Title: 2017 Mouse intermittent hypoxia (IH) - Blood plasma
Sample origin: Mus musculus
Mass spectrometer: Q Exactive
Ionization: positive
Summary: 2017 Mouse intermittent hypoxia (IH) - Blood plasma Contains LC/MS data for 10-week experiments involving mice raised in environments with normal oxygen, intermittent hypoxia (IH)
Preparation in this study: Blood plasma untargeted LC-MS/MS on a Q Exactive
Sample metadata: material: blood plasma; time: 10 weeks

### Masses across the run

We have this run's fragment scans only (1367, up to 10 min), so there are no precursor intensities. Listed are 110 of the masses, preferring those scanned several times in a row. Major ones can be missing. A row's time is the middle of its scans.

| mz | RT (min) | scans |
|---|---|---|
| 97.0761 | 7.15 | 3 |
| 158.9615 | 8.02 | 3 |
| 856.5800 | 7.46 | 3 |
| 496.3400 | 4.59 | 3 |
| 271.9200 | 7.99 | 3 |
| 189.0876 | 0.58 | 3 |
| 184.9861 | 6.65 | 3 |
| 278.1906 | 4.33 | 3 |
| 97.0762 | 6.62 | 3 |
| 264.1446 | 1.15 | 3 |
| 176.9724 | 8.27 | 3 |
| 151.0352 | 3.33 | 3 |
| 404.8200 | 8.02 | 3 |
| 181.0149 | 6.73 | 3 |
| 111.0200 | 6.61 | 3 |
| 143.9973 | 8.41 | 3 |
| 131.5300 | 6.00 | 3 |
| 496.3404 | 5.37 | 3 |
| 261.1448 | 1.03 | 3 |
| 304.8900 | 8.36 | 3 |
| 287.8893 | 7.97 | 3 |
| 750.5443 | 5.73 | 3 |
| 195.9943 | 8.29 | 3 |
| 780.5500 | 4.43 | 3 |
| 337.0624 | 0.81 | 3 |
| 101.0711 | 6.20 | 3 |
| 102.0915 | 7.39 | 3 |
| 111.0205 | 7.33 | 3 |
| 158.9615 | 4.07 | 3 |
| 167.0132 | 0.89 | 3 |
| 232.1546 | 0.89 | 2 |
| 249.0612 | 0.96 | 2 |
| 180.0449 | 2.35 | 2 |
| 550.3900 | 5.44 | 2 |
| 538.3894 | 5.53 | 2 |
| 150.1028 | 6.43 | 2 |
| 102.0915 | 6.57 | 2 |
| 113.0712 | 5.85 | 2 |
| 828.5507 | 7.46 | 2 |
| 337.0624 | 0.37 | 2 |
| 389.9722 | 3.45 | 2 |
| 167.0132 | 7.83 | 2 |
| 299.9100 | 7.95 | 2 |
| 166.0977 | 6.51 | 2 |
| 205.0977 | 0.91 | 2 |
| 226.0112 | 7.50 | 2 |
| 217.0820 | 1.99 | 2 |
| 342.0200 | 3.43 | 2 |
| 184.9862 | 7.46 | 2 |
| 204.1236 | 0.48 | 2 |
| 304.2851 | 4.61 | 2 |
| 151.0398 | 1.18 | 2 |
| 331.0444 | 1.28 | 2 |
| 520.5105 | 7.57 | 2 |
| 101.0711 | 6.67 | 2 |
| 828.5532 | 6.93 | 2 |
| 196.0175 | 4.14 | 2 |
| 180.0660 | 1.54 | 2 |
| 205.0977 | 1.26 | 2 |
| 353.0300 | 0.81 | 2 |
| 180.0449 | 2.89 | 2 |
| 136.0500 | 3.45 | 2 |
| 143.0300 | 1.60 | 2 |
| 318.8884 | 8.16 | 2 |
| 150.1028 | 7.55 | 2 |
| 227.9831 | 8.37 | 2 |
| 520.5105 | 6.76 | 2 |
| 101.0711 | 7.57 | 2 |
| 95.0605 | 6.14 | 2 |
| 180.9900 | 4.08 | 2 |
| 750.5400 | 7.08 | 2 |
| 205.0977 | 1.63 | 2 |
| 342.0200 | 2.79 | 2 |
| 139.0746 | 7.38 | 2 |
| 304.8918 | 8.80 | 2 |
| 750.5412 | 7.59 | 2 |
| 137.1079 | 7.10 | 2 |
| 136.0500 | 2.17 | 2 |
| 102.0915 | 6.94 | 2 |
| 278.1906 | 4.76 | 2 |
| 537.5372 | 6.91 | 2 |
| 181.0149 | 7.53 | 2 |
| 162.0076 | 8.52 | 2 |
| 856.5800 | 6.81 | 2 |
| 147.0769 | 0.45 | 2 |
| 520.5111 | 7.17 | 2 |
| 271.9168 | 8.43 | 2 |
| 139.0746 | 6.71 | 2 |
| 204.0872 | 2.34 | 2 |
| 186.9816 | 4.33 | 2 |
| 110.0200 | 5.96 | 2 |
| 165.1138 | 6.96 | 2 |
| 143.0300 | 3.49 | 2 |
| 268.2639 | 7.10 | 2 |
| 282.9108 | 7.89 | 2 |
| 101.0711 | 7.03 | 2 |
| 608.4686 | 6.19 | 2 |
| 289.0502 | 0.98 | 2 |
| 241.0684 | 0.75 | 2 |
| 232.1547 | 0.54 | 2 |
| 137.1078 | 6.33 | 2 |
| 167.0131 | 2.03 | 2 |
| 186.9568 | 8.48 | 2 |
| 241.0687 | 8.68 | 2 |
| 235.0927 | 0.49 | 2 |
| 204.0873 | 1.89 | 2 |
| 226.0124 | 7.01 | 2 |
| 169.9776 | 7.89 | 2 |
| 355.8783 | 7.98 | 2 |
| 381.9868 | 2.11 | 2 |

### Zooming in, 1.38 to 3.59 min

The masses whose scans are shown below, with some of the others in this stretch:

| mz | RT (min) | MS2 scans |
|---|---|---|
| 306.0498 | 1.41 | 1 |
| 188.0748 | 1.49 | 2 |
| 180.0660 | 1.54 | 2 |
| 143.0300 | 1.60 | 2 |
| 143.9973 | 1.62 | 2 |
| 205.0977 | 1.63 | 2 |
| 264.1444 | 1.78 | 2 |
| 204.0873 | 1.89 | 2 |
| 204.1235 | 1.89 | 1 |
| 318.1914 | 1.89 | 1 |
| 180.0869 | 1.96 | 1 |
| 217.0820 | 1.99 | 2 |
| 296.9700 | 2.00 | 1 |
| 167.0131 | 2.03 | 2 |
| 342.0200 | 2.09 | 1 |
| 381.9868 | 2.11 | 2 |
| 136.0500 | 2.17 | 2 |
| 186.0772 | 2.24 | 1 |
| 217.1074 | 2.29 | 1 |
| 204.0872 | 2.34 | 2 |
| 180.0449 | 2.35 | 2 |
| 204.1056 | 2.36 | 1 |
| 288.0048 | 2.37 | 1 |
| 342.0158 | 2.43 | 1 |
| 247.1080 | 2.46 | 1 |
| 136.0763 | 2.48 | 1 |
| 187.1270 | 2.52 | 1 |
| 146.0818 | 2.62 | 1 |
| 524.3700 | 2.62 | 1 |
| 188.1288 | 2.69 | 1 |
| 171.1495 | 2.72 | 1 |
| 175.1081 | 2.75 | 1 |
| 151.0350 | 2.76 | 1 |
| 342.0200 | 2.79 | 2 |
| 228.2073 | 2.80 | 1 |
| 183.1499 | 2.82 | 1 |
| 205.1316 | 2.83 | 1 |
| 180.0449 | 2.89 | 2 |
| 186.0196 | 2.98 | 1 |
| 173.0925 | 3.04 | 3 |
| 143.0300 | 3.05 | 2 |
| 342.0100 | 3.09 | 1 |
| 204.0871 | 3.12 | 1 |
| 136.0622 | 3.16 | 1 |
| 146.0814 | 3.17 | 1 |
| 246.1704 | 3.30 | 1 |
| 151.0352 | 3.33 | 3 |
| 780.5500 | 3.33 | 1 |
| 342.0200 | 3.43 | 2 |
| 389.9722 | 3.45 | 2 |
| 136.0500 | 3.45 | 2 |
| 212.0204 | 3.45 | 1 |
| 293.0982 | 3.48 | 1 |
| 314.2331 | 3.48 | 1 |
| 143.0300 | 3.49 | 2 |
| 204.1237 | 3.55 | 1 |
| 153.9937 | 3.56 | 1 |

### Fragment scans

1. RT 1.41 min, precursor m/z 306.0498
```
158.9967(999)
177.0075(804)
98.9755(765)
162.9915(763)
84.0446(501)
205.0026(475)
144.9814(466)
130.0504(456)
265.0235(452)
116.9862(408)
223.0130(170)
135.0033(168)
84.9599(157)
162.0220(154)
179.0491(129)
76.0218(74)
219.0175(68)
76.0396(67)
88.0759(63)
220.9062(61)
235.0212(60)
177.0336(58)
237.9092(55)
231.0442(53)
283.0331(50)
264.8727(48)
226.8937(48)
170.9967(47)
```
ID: Losses from the precursor: C5H7NO3 to 177.0075. Low-mass fragments fit 130.0504 C5H8NO3+, 88.0759 C4H10NO+, 84.0446 C4H6NO+, 76.0396 C2H6NO2+. Often a marker: 84.0446 (glutamate or glutamine fragment); isomers are possible. Candidate ion formulas, none certain: C7H18NO8P2+ 0.16.

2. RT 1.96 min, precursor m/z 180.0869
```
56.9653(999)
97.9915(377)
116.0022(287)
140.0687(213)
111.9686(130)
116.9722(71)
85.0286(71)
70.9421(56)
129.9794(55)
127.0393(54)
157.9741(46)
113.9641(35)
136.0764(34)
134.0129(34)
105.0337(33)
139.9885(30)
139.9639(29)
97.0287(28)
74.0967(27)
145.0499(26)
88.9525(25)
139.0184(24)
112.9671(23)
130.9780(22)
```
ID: Best ion formula, uncertain: C6H14NO5+. Another ion of the same compound would help confirm this. Much of the strong signal is not assigned to this ion.

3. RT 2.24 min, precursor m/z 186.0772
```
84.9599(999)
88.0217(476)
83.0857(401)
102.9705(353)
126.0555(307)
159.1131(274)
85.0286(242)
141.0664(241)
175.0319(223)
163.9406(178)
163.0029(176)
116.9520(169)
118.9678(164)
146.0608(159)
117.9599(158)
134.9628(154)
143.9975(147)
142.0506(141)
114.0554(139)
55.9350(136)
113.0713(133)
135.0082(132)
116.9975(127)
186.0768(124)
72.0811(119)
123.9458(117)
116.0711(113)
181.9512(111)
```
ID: Losses from the precursor: C2H4O2 to 126.0555. Low-mass fragments fit 142.0506 C6H8NO3+, 141.0664 C6H9N2O2+, 126.0555 C6H8NO2+, 116.0711 C5H10NO2+, 114.0554 C5H8NO2+, 85.0286 C4H5O2+, 83.0857 C6H11+, 72.0811 C4H10N+.

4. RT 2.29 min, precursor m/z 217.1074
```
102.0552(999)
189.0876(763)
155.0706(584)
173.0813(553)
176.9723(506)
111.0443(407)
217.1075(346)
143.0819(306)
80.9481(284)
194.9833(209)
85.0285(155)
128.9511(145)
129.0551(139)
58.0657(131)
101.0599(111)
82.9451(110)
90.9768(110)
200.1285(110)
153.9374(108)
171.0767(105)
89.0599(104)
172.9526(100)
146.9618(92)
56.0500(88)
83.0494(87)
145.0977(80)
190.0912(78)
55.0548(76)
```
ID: Best ion formula, uncertain: C9H14N4NaO+.

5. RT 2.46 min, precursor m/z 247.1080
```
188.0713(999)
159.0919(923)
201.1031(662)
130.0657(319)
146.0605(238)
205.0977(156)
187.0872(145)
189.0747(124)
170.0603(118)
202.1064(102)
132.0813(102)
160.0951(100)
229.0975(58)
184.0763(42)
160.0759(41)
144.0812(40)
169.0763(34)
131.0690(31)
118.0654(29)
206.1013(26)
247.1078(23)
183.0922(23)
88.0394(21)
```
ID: N-Acetyltryptophan, C13H14N2O3, [M+H]+, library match (level 2). SMILES CC(=O)NC(Cc1c[nH]c2ccccc12)C(=O)O.
Peaks:
88.0394 C3H6NO2+
118.0654 C8H8N+ from *c1c[nH]c2ccccc12
130.0657 C9H8N+ indolylmethyl (quinolinium)
132.0813 C9H10N+ from *Cc1c[nH]c2ccccc12
144.0812 C10H10N+
146.0605 C9H8NO+
159.0919 C10H11N2+ tryptophan immonium
160.0759 C10H10NO+ (loss of C3H5NO2)
169.0763 C11H9N2+ (loss of C2H6O3)
170.0603 C11H8NO+ (loss of C2H7NO2)
183.0922 C12H11N2+ (loss of CH2O2 + H2O)
184.0763 C12H10NO+ (loss of CH5NO2)
187.0872 C11H11N2O+ (loss of C2H4O2)
188.0713 C11H10NO2+ from *C(Cc1c[nH]c2ccccc12)C(=O)O
201.1031 C12H13N2O+ (loss of CH2O2)
205.0977 C11H13N2O2+ (loss of C2H2O)
229.0975 C13H13N2O2+ (loss of H2O)
247.1078 C13H15N2O3+ precursor

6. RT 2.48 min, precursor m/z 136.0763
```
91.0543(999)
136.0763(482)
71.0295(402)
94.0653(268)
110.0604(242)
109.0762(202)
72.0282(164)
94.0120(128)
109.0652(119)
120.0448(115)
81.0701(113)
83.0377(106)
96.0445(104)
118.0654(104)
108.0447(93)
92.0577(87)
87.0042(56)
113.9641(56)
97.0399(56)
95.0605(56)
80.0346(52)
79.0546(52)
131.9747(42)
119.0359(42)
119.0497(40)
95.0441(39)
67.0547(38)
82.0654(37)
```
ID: The ion is C8H10NO+.
Peaks:
79.0546 C6H7+ (loss of C2H3NO)
81.0701 C6H9+ (loss of C2HNO)
91.0543 C7H7+ (loss of CH3NO)
94.0653 C6H8N+ (loss of C2H2O)
96.0445 C5H6NO+ (loss of C3H4)
108.0447 C6H6NO+ (loss of C2H4)
109.0652 C7H9O+ (loss of HCN)
110.0604 C6H8NO+ (loss of C2H2)
118.0654 C8H8N+ (loss of H2O)
119.0497 C8H7O+ (loss of NH3)
120.0448 C7H6NO+ (loss of CH4)
136.0763 C8H10NO+ precursor

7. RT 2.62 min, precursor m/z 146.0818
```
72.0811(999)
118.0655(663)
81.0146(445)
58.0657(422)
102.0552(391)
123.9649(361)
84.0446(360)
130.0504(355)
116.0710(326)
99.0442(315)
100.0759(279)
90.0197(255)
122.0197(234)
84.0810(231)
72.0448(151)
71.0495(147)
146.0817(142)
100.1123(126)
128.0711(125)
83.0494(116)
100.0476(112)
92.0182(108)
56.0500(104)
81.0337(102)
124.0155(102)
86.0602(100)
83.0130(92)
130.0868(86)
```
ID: Ion C6H12NO3+, likely [M+H]+ of C6H11NO3; structure open.
Peaks:
56.0500 C3H6N+ (loss of C3H6O3)
58.0657 C3H8N+ (loss of C3H4O3)
71.0495 C4H7O+ (loss of C2H5NO2)
72.0448 C3H6NO+ (loss of C3H6O2)
72.0811 C4H10N+ (loss of C2H2O3)
81.0337 C5H5O+
83.0130 C4H3O2+
83.0494 C5H7O+ (loss of CH5NO2)
84.0446 C4H6NO+ (loss of C2H6O2)
84.0810 C5H10N+ (loss of CH2O3)
86.0602 C4H8NO+ (loss of C2H4O2)
90.0197 C2H4NO3+ (loss of C4H8)
99.0442 C5H7O2+ (loss of CH5NO)
100.0759 C5H10NO+ (loss of CH2O2)
102.0552 C4H8NO2+ (loss of C2H4O)
116.0710 C5H10NO2+ (loss of CH2O)
128.0711 C6H10NO2+ (loss of H2O)
130.0504 C5H8NO3+ (loss of CH4)
146.0817 C6H12NO3+ precursor
Possible structures for C6H11NO3 [M+H]+ (probability):
N-Isobutyrylglycine, CC(C)C(=O)NCC(=O)O, p=6%
N-butyrylglycine, CCCC(=O)NCC(=O)O, p=4%
2-acetamidobutanoic acid, CCC(NC(C)=O)C(=O)O, p=3%
not listed, p=87%

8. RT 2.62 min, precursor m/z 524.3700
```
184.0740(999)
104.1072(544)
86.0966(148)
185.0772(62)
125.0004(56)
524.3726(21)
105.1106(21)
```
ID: LPC 18:0, C26H54NO7P, [M+H]+; lysophosphatidylcholine by its class-specific fragments.
Peaks:
86.0966 C5H12N+
104.1072 C5H14NO+
125.0004 C2H6O4P+
184.0740 C5H15NO4P+
524.3726 C26H55NO7P+ precursor

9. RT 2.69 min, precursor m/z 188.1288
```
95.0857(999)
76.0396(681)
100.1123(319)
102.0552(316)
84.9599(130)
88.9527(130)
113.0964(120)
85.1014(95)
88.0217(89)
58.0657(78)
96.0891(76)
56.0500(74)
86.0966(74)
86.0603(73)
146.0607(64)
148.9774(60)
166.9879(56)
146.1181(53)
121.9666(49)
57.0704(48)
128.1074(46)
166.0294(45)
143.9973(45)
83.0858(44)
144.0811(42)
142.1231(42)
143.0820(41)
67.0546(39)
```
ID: Ion C9H18NO3+, likely [M+H]+ of C9H17NO3; structure open. Likely class: Carboxylic acids and derivatives.
Peaks:
56.0500 C3H6N+
57.0704 C4H9+
58.0657 C3H8N+
76.0396 C2H6NO2+
83.0858 C6H11+
85.1014 C6H13+
86.0603 C4H8NO+
86.0966 C5H12N+
95.0857 C7H11+ (loss of C2H7NO3)
100.1123 C6H14N+ (loss of C3H4O3)
102.0552 C4H8NO2+ (loss of C5H10O)
113.0964 C7H13O+ (loss of C2H5NO2)
128.1074 C7H14NO+ (loss of C2H4O2)
142.1231 C8H16NO+ (loss of CH2O2)
146.1181 C7H16NO2+ (loss of C2H2O)

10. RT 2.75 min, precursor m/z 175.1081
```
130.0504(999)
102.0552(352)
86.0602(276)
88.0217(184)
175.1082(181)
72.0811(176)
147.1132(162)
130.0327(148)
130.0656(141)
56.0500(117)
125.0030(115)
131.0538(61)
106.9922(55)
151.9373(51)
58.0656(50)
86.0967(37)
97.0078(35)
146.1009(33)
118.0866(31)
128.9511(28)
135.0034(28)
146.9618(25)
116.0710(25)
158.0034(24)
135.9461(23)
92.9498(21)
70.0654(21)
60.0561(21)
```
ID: The ion is C7H15N2O3+.
Peaks:
56.0500 C3H6N+
58.0656 C3H8N+
72.0811 C4H10N+
86.0602 C4H8NO+ (loss of C3H7NO2)
102.0552 C4H8NO2+ (loss of C3H7NO)
130.0504 C5H8NO3+ (loss of C2H7N)
147.1132 C6H15N2O2+ (loss of CO)
175.1082 C7H15N2O3+ precursor

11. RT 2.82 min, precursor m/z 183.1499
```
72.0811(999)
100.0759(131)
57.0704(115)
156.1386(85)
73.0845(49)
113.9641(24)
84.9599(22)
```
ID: The ion is C10H19N2O+.
Peaks:
57.0704 C4H9+
72.0811 C4H10N+
100.0759 C5H10NO+ (loss of C5H9N)
156.1386 C9H18NO+ (loss of HCN)

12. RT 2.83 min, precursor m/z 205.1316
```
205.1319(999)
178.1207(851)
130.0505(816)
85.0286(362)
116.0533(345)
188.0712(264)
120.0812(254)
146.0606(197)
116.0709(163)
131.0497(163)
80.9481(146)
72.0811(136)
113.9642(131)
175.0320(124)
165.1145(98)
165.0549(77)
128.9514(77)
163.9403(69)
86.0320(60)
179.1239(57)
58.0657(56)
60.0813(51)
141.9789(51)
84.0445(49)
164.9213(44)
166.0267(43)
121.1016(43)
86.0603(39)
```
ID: Ion C10H18N2NaO+, likely [M+Na]+ of C10H18N2O; structure open. Another ion of the same compound would help confirm this.
Peaks:
58.0657 C3H8N+
60.0813 C3H10N+
72.0811 C4H10N+
84.0445 C4H6NO+
86.0603 C4H8NO+
120.0812 C8H10N+
121.1016 C9H13+ (loss of CH5N2NaO)
165.1145 C10H15NO+•
178.1207 C9H17NNaO+ (loss of HCN)
205.1319 C10H18N2NaO+ precursor

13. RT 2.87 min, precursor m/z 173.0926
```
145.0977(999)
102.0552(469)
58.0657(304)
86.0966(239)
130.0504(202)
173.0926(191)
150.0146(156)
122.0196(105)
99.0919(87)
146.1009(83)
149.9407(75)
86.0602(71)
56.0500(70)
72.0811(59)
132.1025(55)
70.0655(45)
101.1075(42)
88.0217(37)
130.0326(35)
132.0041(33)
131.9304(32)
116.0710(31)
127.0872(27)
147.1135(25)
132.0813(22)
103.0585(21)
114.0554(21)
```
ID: Ion C7H13N2O3+, likely [M+H]+ of C7H12N2O3; structure open.
Peaks:
56.0500 C3H6N+
58.0657 C3H8N+
70.0655 C4H8N+
72.0811 C4H10N+
86.0602 C4H8NO+ (loss of C3H5NO2)
86.0966 C5H12N+ (loss of C2HNO3)
99.0919 C5H11N2+ (loss of C2H2O3)
101.1075 C5H13N2+ (loss of C2O3)
102.0552 C4H8NO2+ (loss of C3H5NO)
130.0504 C5H8NO3+ (loss of C2H5N)
145.0977 C6H13N2O2+ (loss of CO)
173.0926 C7H13N2O3+ precursor
Possible structures for C7H12N2O3 [M+H]+ (probability):
2-(4-methyl-2-oxopiperazin-1-yl)acetic acid, CN1CCN(CC(=O)O)C(=O)C1, p=9%
1,4-dimethyl-5-oxopiperazine-2-carboxylic acid, CN1CC(C(=O)O)N(C)CC1=O, p=4%
not listed, p=87%

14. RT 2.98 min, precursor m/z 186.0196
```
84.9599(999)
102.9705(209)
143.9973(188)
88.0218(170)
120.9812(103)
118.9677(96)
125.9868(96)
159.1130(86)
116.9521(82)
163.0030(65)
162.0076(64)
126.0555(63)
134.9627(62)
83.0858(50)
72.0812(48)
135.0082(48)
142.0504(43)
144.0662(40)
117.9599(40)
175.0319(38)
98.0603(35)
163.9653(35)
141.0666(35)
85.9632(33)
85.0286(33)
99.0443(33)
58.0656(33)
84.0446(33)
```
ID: Unknown.

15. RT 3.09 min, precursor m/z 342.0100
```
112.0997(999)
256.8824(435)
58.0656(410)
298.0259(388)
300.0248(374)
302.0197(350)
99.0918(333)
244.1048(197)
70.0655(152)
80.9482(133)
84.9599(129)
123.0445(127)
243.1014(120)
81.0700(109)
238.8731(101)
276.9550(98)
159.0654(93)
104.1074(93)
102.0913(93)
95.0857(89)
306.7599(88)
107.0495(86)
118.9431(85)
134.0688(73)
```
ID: Low-mass fragments fit 123.0445 C7H7O2+, 107.0495 C7H7O+, 104.1074 C5H14NO+, 99.0918 C5H11N2+, 95.0857 C7H11+, 81.0700 C6H9+, 70.0655 C4H8N+, 58.0656 C3H8N+. Often a marker: 70.0655 (proline immonium); isomers are possible.

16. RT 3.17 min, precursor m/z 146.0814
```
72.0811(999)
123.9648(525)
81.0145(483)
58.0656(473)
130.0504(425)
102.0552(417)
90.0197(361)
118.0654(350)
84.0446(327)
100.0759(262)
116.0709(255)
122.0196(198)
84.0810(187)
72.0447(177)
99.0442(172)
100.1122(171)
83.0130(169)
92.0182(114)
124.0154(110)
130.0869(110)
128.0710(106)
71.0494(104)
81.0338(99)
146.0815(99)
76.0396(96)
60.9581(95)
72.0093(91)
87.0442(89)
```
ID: Ion C6H12NO3+, likely [M+H]+ of C6H11NO3; structure open. Likely class: Carboxylic acids and derivatives.
Peaks:
58.0656 C3H8N+ (loss of C3H4O3)
71.0494 C4H7O+ (loss of C2H5NO2)
72.0447 C3H6NO+ (loss of C3H6O2)
72.0811 C4H10N+ (loss of C2H2O3)
76.0396 C2H6NO2+ (loss of C4H6O)
81.0338 C5H5O+
83.0130 C4H3O2+
84.0446 C4H6NO+ (loss of C2H6O2)
84.0810 C5H10N+ (loss of CH2O3)
87.0442 C4H7O2+ (loss of C2H5NO)
90.0197 C2H4NO3+ (loss of C4H8)
99.0442 C5H7O2+ (loss of CH5NO)
100.0759 C5H10NO+ (loss of CH2O2)
102.0552 C4H8NO2+ (loss of C2H4O)
116.0709 C5H10NO2+ (loss of CH2O)
128.0710 C6H10NO2+ (loss of H2O)
130.0504 C5H8NO3+ (loss of CH4)
146.0815 C6H12NO3+ precursor
Possible structures for C6H11NO3 [M+H]+ (probability):
N-Isobutyrylglycine, CC(C)C(=O)NCC(=O)O, p=6%
N-butyrylglycine, CCCC(=O)NCC(=O)O, p=4%
2-acetamidobutanoic acid, CCC(NC(C)=O)C(=O)O, p=3%
not listed, p=87%

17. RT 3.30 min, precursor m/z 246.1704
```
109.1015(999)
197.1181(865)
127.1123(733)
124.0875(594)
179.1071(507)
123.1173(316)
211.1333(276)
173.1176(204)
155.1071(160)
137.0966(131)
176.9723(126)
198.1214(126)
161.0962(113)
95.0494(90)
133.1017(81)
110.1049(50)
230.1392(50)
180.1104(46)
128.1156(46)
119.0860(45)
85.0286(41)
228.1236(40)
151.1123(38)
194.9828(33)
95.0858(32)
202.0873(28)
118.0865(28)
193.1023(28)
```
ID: Ion C12H24NO4+, likely [M+NH4]+ of C12H20O4; structure open. Likely class: Keto acids and derivatives.
Peaks:
85.0286 C4H5O2+
95.0494 C6H7O+
109.1015 C8H13+
119.0860 C9H11+
123.1173 C9H15+
127.1123 C8H15O+
133.1017 C10H13+
137.0966 C9H13O+
155.1071 C9H15O2+ (loss of C3H9NO2)
161.0962 C11H13O+
173.1176 C9H17O3+ (loss of C3H7NO)
179.1071 C11H15O2+
197.1181 C11H17O3+
211.1333 C12H19O3+ (loss of H2O + NH3)
230.1392 C11H20NO4+ (loss of CH4)

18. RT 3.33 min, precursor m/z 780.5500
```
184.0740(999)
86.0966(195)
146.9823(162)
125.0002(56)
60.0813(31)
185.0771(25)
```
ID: Probably PC 36:5, C44H78NO8P, as [M+H]+.
Peaks:
86.0966 C5H12N+
125.0002 C2H6O4P+
184.0740 C5H15NO4P+

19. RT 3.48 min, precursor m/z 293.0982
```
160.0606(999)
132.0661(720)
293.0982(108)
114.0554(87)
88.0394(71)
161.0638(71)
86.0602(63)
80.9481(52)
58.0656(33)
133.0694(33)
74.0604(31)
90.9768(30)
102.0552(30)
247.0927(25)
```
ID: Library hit: EDTA; C10H16N2O8; [M+H]+; O=C(O)CN(CCN(CC(=O)O)CC(=O)O)CC(=O)O.
Peaks:
74.0604 C3H8NO+
86.0602 C4H8NO+
88.0394 C3H6NO2+
102.0552 C4H8NO2+
114.0554 C5H8NO2+
132.0661 C5H10NO3+
160.0606 C6H10NO4+ from *CCN(CC(=O)O)CC(=O)O
247.0927 C9H15N2O6+ (loss of CH2O2)
293.0982 C10H17N2O8+ precursor

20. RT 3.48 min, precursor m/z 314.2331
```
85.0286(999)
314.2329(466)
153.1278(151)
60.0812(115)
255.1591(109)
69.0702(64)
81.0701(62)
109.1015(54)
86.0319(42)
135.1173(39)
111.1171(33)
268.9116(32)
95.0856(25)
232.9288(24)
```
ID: Fragments are those of a acylcarnitine. Mass fits CAR 10:1, C17H31NO4, as [M+H]+. Double-bond position and branching are not determined.
Peaks:
60.0812 C3H10N+
69.0702 C5H9+
81.0701 C6H9+
85.0286 C4H5O2+
109.1015 C8H13+
153.1278 C10H17O+
255.1591 C14H23O4+ (loss of C3H9N)
314.2329 C17H32NO4+ precursor

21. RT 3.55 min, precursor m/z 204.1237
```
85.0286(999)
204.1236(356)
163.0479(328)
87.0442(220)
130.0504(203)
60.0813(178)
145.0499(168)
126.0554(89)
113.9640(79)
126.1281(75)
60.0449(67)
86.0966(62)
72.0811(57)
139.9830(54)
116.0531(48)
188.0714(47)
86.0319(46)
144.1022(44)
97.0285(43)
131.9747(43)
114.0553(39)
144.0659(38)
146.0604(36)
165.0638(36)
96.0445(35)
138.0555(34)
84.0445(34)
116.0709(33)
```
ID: The ion is C9H18NO4+.
Peaks:
60.0449 C2H6NO+
60.0813 C3H10N+
72.0811 C4H10N+
85.0286 C4H5O2+
86.0966 C5H12N+
87.0442 C4H7O2+
97.0285 C5H5O2+
126.0554 C6H8NO2+
126.1281 C8H16N+ (loss of CH2O4)
130.0504 C5H8NO3+ (loss of C4H10O)
144.1022 C7H14NO2+ (loss of C2H4O2)
145.0499 C6H9O4+ (loss of C3H9N)
204.1236 C9H18NO4+ precursor

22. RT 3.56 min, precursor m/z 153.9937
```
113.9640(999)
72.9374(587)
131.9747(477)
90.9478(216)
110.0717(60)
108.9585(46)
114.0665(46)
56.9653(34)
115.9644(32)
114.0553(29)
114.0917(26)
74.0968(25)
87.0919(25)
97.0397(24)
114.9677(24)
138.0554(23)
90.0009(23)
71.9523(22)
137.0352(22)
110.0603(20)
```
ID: Reads as inorganic or metal-containing ion.

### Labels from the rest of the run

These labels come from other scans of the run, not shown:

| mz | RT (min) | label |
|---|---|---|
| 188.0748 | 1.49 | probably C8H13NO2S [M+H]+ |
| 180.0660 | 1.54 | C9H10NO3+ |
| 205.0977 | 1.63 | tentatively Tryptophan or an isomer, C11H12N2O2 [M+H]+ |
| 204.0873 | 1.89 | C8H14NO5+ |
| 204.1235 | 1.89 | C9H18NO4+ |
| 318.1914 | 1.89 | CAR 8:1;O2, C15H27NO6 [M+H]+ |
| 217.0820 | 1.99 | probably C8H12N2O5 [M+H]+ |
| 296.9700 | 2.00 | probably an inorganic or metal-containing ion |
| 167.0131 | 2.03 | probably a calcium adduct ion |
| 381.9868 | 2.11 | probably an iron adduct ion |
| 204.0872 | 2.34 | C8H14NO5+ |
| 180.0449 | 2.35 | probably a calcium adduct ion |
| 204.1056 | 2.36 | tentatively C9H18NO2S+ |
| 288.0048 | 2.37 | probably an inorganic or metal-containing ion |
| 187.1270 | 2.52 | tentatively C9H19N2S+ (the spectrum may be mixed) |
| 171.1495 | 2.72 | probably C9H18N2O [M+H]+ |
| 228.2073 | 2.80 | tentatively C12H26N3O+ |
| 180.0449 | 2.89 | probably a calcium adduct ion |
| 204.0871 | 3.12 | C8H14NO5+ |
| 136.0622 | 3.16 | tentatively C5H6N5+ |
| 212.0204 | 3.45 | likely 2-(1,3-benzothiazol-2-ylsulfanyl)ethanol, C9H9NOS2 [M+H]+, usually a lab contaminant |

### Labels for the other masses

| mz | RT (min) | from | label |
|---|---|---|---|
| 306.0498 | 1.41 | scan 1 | unknown |
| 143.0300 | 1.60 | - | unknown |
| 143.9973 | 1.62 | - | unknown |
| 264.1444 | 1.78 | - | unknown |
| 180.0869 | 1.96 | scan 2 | tentatively C6H14NO5+ (the spectrum may be mixed) |
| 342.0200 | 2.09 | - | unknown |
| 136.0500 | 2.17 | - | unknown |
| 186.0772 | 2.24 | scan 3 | unknown |
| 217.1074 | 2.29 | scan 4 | tentatively C9H14N4NaO+ |
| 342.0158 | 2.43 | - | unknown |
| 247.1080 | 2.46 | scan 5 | putatively N-Acetyltryptophan, C13H14N2O3 [M+H]+ |
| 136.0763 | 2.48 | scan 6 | C8H10NO+ |
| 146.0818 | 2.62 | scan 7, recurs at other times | probably C6H11NO3 [M+H]+ (perhaps background, or a peak's tail) |
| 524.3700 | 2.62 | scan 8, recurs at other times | LPC 18:0, C26H54NO7P [M+H]+ (perhaps background, or a peak's tail) |
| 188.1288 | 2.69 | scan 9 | probably C9H17NO3 [M+H]+ |
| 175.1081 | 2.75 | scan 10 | C7H15N2O3+ |
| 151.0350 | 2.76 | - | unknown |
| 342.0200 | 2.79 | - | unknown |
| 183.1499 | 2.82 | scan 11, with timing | probably [M+H]+ of the molecule that gives 205.1316 (C10H18N2O) |
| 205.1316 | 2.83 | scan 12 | probably C10H18N2O [M+Na]+ |
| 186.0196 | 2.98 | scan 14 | unknown |
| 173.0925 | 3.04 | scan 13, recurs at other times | probably C7H12N2O3 [M+H]+ (perhaps background, or a peak's tail) |
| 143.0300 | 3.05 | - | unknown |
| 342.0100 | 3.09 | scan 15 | unknown |
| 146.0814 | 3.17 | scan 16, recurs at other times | probably C6H11NO3 [M+H]+ (perhaps background, or a peak's tail) |
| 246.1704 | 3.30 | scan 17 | probably C12H20O4 [M+NH4]+ |
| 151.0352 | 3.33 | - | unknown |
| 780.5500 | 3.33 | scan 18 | likely PC 36:5, C44H78NO8P [M+H]+ |
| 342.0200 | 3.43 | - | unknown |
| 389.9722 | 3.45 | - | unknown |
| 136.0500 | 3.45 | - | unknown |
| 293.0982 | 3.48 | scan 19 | putatively EDTA, C10H16N2O8 [M+H]+, usually a lab contaminant |
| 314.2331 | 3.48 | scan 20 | CAR 10:1, C17H31NO4 [M+H]+ |
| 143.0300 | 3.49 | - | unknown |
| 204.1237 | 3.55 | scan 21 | C9H18NO4+ |
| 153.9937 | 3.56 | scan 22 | probably an inorganic or metal-containing ion |

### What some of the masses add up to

- At 2.83 min, 2 masses probably come from one molecule, C10H18N2O: 205.1316 [M+Na]+ and 183.1499 [M+H]+.